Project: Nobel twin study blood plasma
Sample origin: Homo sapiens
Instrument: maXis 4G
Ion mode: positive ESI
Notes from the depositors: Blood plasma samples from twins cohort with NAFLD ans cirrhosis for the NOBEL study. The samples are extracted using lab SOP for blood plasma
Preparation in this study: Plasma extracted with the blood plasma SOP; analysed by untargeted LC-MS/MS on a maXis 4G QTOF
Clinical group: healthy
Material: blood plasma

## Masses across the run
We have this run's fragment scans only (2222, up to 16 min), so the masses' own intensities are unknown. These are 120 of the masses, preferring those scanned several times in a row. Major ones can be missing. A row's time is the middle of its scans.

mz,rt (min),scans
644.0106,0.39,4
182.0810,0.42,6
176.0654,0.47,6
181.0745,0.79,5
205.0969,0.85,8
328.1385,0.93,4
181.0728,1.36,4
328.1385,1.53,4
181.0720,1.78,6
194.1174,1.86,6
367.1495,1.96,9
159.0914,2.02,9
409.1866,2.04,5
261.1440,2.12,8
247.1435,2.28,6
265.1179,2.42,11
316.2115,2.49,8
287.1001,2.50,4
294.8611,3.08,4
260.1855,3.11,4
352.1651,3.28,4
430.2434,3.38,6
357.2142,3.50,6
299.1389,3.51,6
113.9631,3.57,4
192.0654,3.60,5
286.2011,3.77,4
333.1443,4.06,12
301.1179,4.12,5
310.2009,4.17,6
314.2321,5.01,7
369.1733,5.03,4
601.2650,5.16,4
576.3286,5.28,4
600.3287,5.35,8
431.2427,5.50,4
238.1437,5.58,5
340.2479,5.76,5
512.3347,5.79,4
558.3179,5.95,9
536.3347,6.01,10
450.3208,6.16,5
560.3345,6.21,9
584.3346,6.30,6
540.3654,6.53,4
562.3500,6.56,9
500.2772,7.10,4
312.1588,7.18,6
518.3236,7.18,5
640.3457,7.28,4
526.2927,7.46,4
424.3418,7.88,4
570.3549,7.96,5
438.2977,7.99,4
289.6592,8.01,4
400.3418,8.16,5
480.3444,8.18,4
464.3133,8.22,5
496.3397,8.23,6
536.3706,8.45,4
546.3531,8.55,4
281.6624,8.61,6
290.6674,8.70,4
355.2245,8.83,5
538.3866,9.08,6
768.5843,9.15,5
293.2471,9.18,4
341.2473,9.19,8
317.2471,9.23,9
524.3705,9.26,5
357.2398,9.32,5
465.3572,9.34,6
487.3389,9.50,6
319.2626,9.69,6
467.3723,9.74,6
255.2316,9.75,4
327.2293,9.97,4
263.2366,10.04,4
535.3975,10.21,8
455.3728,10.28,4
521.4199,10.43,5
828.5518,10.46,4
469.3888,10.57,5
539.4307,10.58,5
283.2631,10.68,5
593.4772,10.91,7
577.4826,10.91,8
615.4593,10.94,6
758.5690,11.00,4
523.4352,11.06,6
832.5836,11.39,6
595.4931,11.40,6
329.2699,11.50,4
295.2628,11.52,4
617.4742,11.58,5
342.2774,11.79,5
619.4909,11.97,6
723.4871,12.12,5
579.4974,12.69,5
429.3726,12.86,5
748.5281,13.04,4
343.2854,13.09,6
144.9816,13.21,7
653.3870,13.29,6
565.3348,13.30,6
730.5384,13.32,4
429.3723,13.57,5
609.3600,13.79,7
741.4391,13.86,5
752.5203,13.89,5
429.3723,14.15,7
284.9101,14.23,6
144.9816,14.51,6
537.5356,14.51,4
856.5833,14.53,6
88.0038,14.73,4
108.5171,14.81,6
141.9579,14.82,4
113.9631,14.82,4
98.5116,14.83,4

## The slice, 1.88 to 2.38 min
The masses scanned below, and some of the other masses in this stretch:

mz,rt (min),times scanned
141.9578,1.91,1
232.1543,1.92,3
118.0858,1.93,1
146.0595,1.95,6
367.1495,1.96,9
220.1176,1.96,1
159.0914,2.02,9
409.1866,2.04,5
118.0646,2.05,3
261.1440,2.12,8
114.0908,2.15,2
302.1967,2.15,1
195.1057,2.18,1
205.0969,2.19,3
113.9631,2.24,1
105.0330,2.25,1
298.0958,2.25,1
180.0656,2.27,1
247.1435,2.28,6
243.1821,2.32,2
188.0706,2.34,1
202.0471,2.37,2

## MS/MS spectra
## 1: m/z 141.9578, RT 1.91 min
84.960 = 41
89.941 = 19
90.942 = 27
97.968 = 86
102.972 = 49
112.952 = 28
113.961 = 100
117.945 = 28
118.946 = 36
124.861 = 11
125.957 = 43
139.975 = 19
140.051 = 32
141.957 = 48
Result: Reads as inorganic or metal-containing ion. Estimated probability 0.65.

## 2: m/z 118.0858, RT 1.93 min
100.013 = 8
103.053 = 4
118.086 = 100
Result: Ion formula probably C5H12NO2+. A better scan would help confirm this.

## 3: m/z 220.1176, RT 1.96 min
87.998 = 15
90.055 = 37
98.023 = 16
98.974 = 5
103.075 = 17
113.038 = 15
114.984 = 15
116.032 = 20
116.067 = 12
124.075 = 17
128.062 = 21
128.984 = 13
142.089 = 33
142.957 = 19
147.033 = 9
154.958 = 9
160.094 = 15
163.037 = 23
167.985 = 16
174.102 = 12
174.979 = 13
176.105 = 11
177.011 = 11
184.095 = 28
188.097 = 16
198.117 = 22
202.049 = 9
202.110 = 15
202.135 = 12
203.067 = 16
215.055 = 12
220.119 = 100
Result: Neutral losses: 2 H2O to 184.095. Fragments with one fitting formula: 174.102 C10H12N3+, 103.075 C5H11O2+, 90.055 C3H8NO2+.

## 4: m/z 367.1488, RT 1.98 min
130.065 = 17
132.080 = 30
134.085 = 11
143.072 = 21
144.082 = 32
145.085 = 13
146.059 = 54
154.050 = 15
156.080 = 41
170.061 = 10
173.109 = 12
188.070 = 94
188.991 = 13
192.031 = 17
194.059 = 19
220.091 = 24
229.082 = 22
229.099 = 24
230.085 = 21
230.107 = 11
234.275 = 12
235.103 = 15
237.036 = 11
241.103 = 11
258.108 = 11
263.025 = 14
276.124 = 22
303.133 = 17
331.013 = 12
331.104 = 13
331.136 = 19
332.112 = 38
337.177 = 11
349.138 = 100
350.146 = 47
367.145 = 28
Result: Ion formula probably C17H23N2O7+. Estimated probability 0.55.
Structure candidates for C17H22N2O7 [M+H]+, most likely first:
- 1-beta-D-Glucopyranosyl-L-tryptophan, NC(Cc1cn(C2OC(CO)C(O)C(O)C2O)c2ccccc12)C(=O)O, p=0.45
- none of these, p=0.55
Fragment ions:
- 367.145 = C17H23N2O7+ (precursor)
- 350.146 = C17H22N2O6+•
- 349.138 = C17H21N2O6+
- 332.112 = C17H18NO6+
- 331.104 = C17H17NO6+•
- 303.133 = C16H19N2O4+
- 241.103 = C7H17N2O7+
- 194.059 = C13H8NO+
- 188.070 = C11H10NO2+
- 156.080 = C11H10N+
- 154.050 = C7H8NO3+
- 146.059 = C9H8NO+
- 143.072 = C10H9N+•
- 132.080 = C9H10N+
- 130.065 = C9H8N+

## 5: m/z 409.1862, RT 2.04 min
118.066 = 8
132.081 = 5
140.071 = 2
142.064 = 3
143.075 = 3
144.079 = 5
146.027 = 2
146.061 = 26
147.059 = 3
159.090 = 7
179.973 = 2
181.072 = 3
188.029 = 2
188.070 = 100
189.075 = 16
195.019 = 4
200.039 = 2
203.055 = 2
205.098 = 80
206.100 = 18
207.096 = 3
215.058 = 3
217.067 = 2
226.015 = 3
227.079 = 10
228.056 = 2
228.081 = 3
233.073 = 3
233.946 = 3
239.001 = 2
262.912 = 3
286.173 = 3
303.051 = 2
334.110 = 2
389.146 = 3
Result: Composition C22H25N4O4+; not identified further. A better scan would help confirm this.

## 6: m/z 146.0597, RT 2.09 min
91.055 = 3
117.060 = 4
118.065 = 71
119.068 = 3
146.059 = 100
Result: Composition C9H8NO+; not identified further. A better scan would help confirm this. Estimated probability 0.98.
Fragment ions:
- 146.059 = C9H8NO+ (precursor)
- 118.065 = C8H8N+
- 91.055 = C7H7+

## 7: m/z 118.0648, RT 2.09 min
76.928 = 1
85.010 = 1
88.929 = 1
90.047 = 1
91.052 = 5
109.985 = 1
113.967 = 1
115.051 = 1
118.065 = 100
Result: Ion formula probably C8H8N+.

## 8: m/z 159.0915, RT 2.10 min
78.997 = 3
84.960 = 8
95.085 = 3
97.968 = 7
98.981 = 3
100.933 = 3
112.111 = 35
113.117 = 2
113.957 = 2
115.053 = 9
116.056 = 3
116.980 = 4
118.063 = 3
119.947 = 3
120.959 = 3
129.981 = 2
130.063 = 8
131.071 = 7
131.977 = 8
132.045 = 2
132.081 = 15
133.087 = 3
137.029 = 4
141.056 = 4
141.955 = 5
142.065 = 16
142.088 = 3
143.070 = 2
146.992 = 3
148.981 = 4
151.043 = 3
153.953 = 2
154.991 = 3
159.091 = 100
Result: Ion C10H11N2+, likely [M+H]+ of C10H10N2; structure open.

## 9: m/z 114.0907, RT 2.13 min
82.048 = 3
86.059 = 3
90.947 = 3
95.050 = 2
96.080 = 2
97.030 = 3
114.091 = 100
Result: Composition C6H12NO+; not identified further. A better scan would help confirm this.

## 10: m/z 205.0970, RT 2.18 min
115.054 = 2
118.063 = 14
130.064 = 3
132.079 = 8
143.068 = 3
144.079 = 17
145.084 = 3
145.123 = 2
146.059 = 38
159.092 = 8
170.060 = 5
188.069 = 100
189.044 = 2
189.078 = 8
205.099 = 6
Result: Composition C11H13N2O2+; not identified further. A better scan would help confirm this.

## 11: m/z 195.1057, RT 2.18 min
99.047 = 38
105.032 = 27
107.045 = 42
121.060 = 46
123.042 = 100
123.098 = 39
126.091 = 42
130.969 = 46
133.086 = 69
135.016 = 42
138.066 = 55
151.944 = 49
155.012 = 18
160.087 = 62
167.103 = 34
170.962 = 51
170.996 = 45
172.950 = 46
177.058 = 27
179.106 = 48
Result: Fragments with one fitting formula: 133.086 C6H13O3+.

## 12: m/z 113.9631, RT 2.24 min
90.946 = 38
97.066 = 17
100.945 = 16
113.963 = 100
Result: Reads as inorganic or metal-containing ion. A better scan would help confirm this. Estimated probability 0.78.

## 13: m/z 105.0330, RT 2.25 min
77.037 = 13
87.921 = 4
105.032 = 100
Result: Composition C7H5O+; not identified further. A better scan would help confirm this. Estimated probability 0.94.
Fragment ions:
- 77.037 = C6H5+

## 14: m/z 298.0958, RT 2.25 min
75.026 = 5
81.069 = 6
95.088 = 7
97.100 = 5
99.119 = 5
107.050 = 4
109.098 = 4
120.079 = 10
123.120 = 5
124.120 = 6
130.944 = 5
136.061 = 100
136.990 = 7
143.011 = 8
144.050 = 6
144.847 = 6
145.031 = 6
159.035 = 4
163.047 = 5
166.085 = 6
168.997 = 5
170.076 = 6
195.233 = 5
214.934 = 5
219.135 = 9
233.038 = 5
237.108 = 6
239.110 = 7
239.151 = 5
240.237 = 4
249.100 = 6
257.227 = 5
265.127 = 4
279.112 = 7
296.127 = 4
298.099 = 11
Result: Tentatively 5'-methylthioadenosine, CSCC1OC(n2cnc3c(N)ncnc32)C(O)C1O (C11H15N5O3S, [M+H]+). Estimated probability 0.56. Likely class: 5'-deoxyribonucleosides.
Structure candidates for C11H15N5O3S [M+H]+, most likely first:
- 5'-methylthioadenosine, CSCC1OC(n2cnc3c(N)ncnc32)C(O)C1O, p=0.56
- none of these, p=0.44
Fragment ions:
- 298.099 = C11H16N5O3S+ (precursor)
- 145.031 = C6H9O2S+
- 136.061 = C5H6N5+
- 81.069 = C6H9+
- 75.026 = C3H7S+

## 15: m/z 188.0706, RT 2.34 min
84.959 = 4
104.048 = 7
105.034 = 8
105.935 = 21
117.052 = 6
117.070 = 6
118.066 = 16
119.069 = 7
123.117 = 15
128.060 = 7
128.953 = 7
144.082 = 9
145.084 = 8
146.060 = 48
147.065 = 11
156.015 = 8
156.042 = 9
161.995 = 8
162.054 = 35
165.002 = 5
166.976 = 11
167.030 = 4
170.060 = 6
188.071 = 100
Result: Composition C11H10NO2+; not identified further. May be an in-source fragment.

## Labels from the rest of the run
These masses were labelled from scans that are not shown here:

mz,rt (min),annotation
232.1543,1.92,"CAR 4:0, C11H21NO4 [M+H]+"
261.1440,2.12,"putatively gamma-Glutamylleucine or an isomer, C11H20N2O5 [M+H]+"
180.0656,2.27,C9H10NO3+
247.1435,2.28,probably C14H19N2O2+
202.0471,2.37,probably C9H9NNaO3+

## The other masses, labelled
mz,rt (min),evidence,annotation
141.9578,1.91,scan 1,probably an inorganic or metal-containing ion
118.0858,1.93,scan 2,tentatively C5H12NO2+
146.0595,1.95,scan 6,probably C9H8NO+
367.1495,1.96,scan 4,tentatively C17H23N2O7+
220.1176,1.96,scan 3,no label
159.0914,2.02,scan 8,probably C10H10N2 [M+H]+
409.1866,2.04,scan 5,probably C22H25N4O4+
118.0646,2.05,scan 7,tentatively C8H8N+
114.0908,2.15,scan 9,probably C6H12NO+
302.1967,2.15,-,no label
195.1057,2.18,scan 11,no label
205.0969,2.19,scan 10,probably C11H13N2O2+
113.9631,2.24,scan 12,probably an inorganic or metal-containing ion
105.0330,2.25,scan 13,probably C7H5O+
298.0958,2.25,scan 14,"tentatively 5'-methylthioadenosine, C11H15N5O3S [M+H]+"
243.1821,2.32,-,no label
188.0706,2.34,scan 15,probably C11H10NO2+